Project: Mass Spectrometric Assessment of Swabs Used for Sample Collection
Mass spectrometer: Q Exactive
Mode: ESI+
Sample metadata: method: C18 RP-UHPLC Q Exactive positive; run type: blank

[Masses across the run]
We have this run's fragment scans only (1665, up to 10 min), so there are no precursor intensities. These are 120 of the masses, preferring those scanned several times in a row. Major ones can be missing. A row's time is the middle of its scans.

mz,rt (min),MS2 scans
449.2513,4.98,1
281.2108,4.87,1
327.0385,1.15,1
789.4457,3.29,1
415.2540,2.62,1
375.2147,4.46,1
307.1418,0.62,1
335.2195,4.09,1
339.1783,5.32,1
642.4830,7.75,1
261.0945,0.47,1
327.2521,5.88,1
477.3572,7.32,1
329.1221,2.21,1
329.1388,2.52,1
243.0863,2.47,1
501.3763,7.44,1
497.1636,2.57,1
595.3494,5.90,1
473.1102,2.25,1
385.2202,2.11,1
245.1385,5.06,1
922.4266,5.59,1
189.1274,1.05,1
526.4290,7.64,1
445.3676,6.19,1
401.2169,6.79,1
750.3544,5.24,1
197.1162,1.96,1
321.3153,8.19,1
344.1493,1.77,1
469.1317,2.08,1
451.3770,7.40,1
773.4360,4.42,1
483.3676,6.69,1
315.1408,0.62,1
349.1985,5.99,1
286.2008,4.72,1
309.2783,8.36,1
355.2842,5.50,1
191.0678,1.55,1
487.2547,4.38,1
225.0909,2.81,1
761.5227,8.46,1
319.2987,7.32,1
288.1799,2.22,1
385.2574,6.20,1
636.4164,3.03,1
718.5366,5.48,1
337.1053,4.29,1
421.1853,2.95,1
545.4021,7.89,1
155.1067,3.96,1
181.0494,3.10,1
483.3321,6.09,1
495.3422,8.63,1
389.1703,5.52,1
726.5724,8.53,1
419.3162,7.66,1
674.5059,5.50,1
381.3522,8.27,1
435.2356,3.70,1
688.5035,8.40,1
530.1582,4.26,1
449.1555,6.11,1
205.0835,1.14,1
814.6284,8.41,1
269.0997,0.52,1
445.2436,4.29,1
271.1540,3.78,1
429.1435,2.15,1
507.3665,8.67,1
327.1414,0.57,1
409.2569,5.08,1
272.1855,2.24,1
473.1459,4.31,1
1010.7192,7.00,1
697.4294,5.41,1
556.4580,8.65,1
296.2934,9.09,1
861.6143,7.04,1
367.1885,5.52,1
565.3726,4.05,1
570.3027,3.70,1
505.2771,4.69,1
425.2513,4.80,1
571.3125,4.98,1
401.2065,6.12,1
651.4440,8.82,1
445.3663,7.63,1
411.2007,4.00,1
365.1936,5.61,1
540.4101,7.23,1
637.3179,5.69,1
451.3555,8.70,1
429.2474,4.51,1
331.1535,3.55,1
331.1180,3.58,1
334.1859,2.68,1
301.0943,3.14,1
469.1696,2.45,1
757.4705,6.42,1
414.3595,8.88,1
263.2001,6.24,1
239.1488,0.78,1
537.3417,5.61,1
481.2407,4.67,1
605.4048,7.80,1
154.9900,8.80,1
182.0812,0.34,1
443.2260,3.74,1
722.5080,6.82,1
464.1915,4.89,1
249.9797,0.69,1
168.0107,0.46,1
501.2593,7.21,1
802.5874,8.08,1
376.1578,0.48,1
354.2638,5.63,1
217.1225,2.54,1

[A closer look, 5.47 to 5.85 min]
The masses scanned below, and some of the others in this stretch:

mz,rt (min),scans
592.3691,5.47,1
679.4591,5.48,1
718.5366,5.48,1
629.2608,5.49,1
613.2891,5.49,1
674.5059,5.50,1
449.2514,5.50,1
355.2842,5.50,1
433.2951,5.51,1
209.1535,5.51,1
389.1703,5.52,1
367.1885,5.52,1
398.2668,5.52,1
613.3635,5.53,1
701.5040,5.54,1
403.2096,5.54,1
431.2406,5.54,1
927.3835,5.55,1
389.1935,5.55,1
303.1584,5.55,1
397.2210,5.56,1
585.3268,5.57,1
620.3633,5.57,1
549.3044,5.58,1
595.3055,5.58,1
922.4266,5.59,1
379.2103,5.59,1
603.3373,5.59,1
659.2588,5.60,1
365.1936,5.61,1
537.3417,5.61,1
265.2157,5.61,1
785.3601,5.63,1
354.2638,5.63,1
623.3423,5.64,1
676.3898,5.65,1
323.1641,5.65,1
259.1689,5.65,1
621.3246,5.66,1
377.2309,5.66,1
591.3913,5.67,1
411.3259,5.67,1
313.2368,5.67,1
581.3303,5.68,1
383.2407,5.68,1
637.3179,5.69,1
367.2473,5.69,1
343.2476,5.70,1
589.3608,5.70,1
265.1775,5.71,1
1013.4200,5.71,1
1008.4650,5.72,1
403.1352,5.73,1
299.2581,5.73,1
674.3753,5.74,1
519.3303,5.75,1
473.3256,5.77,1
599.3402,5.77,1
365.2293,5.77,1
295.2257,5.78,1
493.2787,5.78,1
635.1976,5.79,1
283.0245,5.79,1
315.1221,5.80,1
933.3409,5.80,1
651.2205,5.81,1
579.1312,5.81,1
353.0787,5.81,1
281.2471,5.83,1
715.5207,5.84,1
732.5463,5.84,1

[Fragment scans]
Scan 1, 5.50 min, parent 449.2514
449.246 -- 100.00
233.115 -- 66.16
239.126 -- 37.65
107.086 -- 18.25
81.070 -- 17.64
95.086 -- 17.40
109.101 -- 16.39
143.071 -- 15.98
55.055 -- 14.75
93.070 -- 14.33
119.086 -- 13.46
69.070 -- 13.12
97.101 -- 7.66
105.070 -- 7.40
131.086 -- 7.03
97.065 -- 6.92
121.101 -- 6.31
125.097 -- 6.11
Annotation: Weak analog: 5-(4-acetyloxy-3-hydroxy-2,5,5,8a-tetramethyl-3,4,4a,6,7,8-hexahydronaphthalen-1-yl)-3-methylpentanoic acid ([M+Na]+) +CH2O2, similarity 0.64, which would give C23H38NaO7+. Tentative formulas, best first: C23H38NaO7+, score 0.10. Low-mass fragments fit 143.071 C7H11O3+, 109.101 C8H13+, 107.086 C8H11+, 95.086 C7H11+, 81.070 C6H9+.

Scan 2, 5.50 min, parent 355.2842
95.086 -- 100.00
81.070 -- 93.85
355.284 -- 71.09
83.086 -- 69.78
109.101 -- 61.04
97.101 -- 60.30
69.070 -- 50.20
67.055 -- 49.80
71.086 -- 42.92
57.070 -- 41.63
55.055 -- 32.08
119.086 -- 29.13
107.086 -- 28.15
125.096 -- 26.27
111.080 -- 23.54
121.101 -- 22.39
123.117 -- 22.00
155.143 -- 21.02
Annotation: Assigned ions: 109.101 C8H13+, 95.086 C7H11+, 83.086 C6H11+, 81.070 C6H9+. The ion is C21H39O4+. Confidence 1.00.

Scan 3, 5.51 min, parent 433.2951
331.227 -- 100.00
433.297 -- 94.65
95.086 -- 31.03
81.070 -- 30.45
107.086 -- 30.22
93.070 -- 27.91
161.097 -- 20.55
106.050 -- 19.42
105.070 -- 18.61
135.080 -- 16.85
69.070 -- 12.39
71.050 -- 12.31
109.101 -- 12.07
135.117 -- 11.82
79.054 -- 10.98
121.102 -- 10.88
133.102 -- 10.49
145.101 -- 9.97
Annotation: Peaks explained: 331.227 C21H31O3+, 161.097 C11H13O+, 107.086 C8H11+, 95.086 C7H11+, 93.070 C7H9+, 81.070 C6H9+. The ion is C26H41O5+. Confidence 0.97.

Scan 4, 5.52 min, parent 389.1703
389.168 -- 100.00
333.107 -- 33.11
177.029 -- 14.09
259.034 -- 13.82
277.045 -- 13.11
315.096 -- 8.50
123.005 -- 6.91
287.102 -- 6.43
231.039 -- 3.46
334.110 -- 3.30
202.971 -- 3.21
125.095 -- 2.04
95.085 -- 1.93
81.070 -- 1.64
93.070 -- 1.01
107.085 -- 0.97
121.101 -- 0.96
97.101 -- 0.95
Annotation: Fragment formulas: 333.107 C12H23NaO7P+, 177.029 C4H11NaO4P+. Ion C16H31NaO7P+, likely [M+Na]+ of C16H31O7P; structure open. Confidence 0.90. Likely class: Organic phosphonic acids and derivatives.

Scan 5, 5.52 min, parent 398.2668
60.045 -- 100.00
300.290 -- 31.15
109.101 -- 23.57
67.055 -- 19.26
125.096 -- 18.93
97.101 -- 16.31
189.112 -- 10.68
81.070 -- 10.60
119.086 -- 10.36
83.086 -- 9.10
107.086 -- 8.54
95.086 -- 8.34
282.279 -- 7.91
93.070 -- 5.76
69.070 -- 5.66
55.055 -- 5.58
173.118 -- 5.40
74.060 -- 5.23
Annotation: Peaks explained: 300.290 C18H38NO2+, 109.101 C8H13+, 67.055 C5H7+, 60.045 C2H6NO+. A weak lead: SPBP 18:0;O3, C18H40NO6P, [M+H]+. Confidence 0.59.

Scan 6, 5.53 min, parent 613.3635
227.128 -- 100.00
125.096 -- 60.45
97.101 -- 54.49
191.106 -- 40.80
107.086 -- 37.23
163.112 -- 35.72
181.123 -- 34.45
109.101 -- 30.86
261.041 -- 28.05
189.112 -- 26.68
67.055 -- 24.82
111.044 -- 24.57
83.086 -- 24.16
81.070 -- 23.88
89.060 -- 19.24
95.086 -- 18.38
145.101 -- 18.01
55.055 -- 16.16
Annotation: Tentative formulas, best first: C38H49N2O5+, score 0.17. Low-mass fragments fit 163.112 C11H15O+, 125.096 C8H13O+, 109.101 C8H13+, 107.086 C8H11+, 97.101 C7H13+.

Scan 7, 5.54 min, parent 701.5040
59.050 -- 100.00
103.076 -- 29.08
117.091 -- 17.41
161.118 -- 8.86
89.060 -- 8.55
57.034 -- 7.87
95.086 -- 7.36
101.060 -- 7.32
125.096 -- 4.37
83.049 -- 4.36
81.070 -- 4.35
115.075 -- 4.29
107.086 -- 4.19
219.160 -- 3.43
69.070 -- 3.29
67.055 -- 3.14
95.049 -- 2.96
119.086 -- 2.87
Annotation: Best ion formula, uncertain: C35H73O13+. This ion alone may not settle the call. Confidence 0.51.

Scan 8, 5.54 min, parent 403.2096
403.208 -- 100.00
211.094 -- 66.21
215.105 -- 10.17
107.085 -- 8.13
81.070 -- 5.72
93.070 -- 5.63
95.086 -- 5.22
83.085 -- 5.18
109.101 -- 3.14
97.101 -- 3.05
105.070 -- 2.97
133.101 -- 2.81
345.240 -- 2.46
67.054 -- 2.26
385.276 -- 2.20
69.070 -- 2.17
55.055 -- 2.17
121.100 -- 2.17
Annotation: Fragments: 215.105 C12H16NaO2+, 211.094 C9H16NaO4+. Ion C21H32NaO6+, likely [M+Na]+ of C21H32O6; structure open. Confidence 0.90.

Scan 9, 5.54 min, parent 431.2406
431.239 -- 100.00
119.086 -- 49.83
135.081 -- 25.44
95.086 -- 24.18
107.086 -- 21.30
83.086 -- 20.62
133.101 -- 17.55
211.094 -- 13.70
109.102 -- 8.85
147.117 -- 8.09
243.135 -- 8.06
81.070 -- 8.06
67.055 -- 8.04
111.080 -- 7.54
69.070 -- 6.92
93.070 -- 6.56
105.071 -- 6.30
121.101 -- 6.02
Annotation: Ion C23H36NaO6+, likely [M+Na]+ of C23H36O6; structure open. A better scan would help confirm this. Confidence 0.85.

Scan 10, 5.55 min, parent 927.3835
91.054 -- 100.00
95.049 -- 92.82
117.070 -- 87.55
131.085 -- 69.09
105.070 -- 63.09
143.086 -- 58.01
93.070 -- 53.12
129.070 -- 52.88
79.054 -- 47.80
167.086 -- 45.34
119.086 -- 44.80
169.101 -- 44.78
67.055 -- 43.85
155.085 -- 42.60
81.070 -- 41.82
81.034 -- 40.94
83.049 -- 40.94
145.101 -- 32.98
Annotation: Low-mass fragments fit 131.085 C10H11+, 117.070 C9H9+, 105.070 C8H9+, 95.049 C6H7O+, 91.054 C7H7+. Often a marker: 91.054 (benzyl or tropylium); isomers are possible.

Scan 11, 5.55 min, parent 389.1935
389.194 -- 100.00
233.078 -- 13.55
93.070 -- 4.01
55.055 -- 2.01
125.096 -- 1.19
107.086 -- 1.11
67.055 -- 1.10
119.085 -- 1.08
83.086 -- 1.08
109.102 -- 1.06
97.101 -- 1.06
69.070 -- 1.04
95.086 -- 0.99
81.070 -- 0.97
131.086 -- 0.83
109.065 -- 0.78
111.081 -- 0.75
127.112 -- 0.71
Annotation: Assigned ions: 233.078 C11H14NaO4+, 93.070 C7H9+, 55.055 C4H7+. Ion C20H30NaO6+, likely [M+Na]+ of C20H30O6; structure open. Confidence 0.88.

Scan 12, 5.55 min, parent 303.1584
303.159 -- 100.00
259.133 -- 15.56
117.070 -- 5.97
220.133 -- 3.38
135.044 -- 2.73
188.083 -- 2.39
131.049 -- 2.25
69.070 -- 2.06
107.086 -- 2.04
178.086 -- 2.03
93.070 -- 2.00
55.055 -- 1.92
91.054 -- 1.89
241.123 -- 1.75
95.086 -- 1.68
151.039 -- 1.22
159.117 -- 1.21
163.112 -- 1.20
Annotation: Tentative formulas, best first: C18H23O4+, score 0.72. Under C18H23O4+: assigned ions: 259.133 C16H19O3+, 117.070 C9H9+.

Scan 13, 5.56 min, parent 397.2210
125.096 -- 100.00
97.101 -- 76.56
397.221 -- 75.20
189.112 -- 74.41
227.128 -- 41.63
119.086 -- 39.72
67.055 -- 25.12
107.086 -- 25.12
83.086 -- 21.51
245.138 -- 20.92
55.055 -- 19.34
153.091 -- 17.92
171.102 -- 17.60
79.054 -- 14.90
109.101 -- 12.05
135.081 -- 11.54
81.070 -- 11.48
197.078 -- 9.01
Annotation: Best ion formula, uncertain: C21H33O7+. This ion alone may not settle the call. Confidence 0.54.

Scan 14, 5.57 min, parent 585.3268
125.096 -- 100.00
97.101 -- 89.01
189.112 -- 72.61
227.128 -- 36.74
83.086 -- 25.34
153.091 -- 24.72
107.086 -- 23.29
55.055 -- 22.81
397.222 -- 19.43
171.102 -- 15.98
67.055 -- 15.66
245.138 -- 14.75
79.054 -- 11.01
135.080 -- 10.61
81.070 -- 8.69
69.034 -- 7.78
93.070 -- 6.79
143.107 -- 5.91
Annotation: Peaks explained: 125.096 C8H13O+, 97.101 C7H13+. Best ion formula, uncertain: C30H49O11+.

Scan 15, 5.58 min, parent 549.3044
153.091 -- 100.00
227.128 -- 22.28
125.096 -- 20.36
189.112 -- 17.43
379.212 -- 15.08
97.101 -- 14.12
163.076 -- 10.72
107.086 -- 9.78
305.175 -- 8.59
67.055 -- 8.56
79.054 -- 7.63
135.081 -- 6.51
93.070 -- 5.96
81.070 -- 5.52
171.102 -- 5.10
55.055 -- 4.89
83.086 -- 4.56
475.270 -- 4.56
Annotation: Tentative formulas, best first: C30H45O9+, score 0.43. Low-mass fragments fit 125.096 C8H13O+, 107.086 C8H11+, 97.101 C7H13+, 79.054 C6H7+, 67.055 C5H7+.

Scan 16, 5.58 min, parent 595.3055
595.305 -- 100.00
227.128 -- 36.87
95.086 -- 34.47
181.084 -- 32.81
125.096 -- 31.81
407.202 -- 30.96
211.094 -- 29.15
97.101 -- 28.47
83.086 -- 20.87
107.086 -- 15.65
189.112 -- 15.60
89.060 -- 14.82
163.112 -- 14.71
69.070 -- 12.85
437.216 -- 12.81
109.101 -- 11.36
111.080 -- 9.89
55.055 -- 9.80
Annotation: Low-mass fragments fit 125.096 C8H13O+, 107.086 C8H11+, 97.101 C7H13+, 95.086 C7H11+, 83.086 C6H11+.

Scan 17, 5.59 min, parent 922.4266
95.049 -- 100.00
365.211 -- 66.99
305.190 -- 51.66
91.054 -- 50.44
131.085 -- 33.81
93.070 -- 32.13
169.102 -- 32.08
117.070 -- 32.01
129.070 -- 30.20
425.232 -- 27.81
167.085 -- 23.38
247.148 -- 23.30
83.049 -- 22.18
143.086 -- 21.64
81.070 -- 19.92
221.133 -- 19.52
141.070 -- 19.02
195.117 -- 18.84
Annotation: Low-mass fragments fit 169.102 C13H13+, 131.085 C10H11+, 95.049 C6H7O+, 93.070 C7H9+, 91.054 C7H7+. Often a marker: 91.054 (benzyl or tropylium); isomers are possible.

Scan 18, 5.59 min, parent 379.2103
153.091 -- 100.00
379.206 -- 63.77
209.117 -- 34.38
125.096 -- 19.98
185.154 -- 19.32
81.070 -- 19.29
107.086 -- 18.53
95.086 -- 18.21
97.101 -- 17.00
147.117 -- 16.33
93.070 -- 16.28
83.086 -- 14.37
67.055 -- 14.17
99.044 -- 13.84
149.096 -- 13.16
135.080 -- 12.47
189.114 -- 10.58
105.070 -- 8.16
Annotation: Tentative formulas, best first: C21H31O6+, score 0.53. Under C21H31O6+: fragments: 209.117 C12H17O3+, 185.154 C11H21O2+, 153.091 C9H13O2+, 125.096 C8H13O+.

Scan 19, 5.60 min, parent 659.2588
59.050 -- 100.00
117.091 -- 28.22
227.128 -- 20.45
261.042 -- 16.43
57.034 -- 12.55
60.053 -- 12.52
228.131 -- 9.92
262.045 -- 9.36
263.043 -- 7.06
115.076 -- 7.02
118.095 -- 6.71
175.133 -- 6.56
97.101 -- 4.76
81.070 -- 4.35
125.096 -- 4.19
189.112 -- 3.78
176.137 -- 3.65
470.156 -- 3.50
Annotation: Low-mass fragments fit 117.091 C6H13O2+, 115.076 C6H11O2+, 59.050 C3H7O+, 57.034 C3H5O+.

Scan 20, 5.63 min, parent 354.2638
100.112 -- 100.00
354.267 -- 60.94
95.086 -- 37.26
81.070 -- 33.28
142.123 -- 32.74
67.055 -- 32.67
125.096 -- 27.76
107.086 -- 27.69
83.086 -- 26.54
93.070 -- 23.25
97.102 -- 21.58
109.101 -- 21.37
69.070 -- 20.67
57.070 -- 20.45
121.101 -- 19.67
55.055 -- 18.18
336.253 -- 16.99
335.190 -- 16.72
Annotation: Peaks explained: 142.123 C8H16NO+, 95.086 C7H11+, 81.070 C6H9+. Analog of FA 18:2;O; mass difference +57.0215, +C2H3NO. (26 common, 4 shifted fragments) So [M+H]+ of C20H35NO4. Treat the relationship as a lead only.

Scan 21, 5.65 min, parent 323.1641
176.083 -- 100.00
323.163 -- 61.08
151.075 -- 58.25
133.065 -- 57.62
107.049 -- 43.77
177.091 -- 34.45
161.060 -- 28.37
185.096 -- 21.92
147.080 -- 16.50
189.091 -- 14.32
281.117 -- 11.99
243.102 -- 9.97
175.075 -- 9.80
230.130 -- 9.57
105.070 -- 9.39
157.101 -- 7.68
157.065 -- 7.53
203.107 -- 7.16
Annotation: Level 4: C21H23O3+.

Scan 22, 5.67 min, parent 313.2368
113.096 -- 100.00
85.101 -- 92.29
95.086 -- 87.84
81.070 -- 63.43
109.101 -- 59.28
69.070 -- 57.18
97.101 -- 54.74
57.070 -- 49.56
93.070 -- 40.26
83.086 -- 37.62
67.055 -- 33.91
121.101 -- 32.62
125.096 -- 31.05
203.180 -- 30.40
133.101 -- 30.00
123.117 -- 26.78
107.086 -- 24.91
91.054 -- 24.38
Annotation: Assigned product ions: 95.086 C7H11+, 85.101 C6H13+, 81.070 C6H9+. Level 3: related to MG 16:1, with -CH4 (-16.0313 Da). 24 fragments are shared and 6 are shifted. That gives C18H32O4 ([M+H]+). The link is tentative.

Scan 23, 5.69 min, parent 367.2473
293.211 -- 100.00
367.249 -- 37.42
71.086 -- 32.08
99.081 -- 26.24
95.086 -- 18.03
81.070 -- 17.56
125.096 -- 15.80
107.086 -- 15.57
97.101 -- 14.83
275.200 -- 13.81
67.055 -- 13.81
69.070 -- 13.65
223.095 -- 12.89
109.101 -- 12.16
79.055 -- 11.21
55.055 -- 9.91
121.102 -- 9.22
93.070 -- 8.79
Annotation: Fragments: 293.211 C18H29O3+, 71.086 C5H11+. The ion is C21H35O5+. Confidence 0.96.

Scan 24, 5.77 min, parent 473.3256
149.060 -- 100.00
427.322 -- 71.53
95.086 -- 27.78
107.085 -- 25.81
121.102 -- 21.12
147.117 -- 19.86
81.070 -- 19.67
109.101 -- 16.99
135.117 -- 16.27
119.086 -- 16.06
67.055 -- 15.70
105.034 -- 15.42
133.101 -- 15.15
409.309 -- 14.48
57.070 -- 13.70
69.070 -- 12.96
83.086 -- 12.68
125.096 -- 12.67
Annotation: Peaks explained: 427.322 C28H43O3+, 149.060 C9H9O2+. The ion is C29H45O5+. Confidence 0.99.

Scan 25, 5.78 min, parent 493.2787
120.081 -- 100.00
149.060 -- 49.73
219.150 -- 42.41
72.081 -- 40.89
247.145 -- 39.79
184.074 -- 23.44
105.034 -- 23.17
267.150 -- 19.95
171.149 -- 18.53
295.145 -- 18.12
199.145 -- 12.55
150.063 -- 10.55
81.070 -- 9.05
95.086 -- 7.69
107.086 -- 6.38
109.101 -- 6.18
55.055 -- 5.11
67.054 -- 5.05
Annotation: Low-mass fragments fit 120.081 C8H10N+, 107.086 C8H11+, 95.086 C7H11+, 81.070 C6H9+, 72.081 C4H10N+. Often a marker: 120.081 (phenylalanine immonium); isomers are possible.

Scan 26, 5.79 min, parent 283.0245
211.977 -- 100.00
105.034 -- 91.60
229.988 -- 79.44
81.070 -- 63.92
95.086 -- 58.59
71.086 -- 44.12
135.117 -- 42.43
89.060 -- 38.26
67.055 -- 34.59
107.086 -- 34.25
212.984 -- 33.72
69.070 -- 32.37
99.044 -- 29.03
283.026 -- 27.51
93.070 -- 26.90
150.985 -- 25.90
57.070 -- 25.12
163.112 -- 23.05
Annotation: Tentative formulas, best first: C10H12NaO6S+, score 0.44. Low-mass fragments fit 89.060 C4H9O2+, 81.070 C6H9+, 71.086 C5H11+, 69.070 C5H9+, 67.055 C5H7+. Often a marker: 89.060 (polyethylene glycol unit); isomers are possible.

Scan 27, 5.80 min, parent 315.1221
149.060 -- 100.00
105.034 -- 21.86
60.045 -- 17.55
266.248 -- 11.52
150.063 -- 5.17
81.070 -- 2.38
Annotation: Fragment formulas: 149.060 C9H9O2+, 105.034 C7H5O+. [M+H]+ of C18H18O5; best candidate, uncertain: Diethylene glycol dibenzoate, O=C(OCCOCCOC(=O)c1ccccc1)c1ccccc1. Confidence 0.58.
Chance of each structure for C18H18O5 [M+H]+: Diethylene glycol dibenzoate, O=C(OCCOCCOC(=O)c1ccccc1)c1ccccc1 (0.58); something else (0.42)

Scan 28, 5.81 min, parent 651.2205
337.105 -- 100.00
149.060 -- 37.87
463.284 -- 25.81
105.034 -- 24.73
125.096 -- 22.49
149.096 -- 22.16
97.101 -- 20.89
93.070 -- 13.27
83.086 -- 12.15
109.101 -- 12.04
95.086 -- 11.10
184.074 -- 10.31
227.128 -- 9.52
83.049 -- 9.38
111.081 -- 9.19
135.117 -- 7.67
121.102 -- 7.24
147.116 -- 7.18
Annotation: Comes out with scan 27, and the two masses fit one molecule, C18H18O5, as [M+H]+ there and [2M+Na]+ here. Without that clue: Tentative formulas, best first: C31H40O13P+, score 0.14. Low-mass fragments fit 149.096 C10H13O+, 125.096 C8H13O+, 97.101 C7H13+, 93.070 C7H9+, 83.086 C6H11+.

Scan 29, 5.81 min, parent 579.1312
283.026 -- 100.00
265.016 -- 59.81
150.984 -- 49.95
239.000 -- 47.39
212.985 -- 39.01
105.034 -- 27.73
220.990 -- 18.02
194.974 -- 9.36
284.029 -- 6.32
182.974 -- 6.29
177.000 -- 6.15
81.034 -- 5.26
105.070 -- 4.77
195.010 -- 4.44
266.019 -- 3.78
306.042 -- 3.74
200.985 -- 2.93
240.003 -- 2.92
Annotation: Tentative formulas, best first: C30H27O10S+, score 0.17. Low-mass fragments fit 81.034 C5H5O+.

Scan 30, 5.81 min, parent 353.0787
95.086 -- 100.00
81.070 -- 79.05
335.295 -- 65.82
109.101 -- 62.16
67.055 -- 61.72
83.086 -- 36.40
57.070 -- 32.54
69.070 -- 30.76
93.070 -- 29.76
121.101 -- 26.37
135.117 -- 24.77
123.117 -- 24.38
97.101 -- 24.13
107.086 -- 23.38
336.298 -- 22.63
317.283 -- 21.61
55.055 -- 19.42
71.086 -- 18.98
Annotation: Appears at about the same time as scan 27, and the two masses fit one molecule, C18H18O5, as [M+H]+ there and [M+K]+ here. That would make the ion C18H18KO5+.

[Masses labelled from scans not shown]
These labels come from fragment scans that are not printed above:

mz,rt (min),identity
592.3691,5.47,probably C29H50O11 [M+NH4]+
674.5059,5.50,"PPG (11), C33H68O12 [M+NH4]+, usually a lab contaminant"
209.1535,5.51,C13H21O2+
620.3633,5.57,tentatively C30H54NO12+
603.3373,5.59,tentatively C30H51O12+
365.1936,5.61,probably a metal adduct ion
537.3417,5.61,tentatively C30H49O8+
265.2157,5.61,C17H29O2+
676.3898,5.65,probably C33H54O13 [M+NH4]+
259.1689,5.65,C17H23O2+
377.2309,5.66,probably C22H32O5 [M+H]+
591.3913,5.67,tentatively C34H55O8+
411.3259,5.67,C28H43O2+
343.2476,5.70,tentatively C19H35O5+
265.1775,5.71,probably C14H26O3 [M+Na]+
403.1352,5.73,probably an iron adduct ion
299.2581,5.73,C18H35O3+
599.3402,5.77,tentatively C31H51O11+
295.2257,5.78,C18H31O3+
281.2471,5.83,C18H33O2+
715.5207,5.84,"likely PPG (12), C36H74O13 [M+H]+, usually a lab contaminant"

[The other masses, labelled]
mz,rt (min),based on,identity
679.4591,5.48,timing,"probably [M+Na]+ of the molecule that gives 674.5059 (PPG (11)), usually a lab contaminant"
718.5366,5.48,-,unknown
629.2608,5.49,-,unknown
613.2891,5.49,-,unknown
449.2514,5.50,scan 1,unknown
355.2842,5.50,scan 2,C21H39O4+
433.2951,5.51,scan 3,C26H41O5+
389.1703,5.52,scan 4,probably C16H31O7P [M+Na]+
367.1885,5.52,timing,probably [M+H]+ of the molecule that gives 389.1703 (C16H31O7P)
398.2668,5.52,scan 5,"tentatively SPBP 18:0;O3, C18H40NO6P [M+H]+"
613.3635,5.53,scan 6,unknown
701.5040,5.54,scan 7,tentatively C35H73O13+
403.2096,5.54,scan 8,probably C21H32O6 [M+Na]+
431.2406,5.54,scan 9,probably C23H36O6 [M+Na]+
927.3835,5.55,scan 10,unknown
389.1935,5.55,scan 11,probably C20H30O6 [M+Na]+
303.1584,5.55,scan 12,unknown
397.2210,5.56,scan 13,tentatively C21H33O7+
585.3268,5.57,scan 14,tentatively C30H49O11+
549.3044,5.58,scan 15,unknown
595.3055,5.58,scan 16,unknown
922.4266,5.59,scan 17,unknown
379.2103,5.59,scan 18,unknown
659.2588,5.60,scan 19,unknown
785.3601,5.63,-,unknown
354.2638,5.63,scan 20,probably C20H35NO4 [M+H]+
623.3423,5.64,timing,probably [M+H-2H2O]+ of the molecule that gives 676.3898 (C33H54O13)
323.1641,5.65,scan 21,C21H23O3+
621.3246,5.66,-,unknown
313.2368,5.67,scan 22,probably C18H32O4 [M+H]+
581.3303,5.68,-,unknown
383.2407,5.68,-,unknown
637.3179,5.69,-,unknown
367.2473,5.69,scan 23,C21H35O5+
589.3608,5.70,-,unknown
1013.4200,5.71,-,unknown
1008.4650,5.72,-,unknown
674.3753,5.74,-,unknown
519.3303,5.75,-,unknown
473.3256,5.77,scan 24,C29H45O5+
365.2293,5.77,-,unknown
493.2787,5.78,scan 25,unknown
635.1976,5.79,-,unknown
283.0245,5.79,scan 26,unknown
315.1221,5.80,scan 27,"tentatively Diethylene glycol dibenzoate, C18H18O5 [M+H]+, usually a lab contaminant"
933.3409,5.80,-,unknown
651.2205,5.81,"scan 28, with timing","probably [2M+Na]+ of the molecule that gives 315.1221 (tentatively Diethylene glycol dibenzoate), usually a lab contaminant"
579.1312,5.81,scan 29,unknown
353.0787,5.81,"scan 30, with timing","probably [M+K]+ of the molecule that gives 315.1221 (tentatively Diethylene glycol dibenzoate), usually a lab contaminant"
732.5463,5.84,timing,"probably [M+NH4]+ of the molecule that gives 715.5207 (likely PPG (12)), usually a lab contaminant"

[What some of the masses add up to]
- At 5.50 min, 2 masses probably come from one molecule, PPG (11) (C33H68O12), usually a lab contaminant: 674.5059 [M+NH4]+ and 679.4591 [M+Na]+.
- At 5.52 min, 2 masses probably come from one molecule, C16H31O7P: 389.1703 [M+Na]+ and 367.1885 [M+H]+.
- At 5.65 min, 2 masses probably come from one molecule, C33H54O13: 676.3898 [M+NH4]+ and 623.3423 [M+H-2H2O]+.
- At 5.80 min, 3 masses probably come from one molecule, tentatively Diethylene glycol dibenzoate (C18H18O5), usually a lab contaminant: 315.1221 [M+H]+, 353.0787 [M+K]+ and 651.2205 [2M+Na]+.
- At 5.84 min, 2 masses probably come from one molecule, likely PPG (12) (C36H74O13), usually a lab contaminant: 715.5207 [M+H]+ and 732.5463 [M+NH4]+.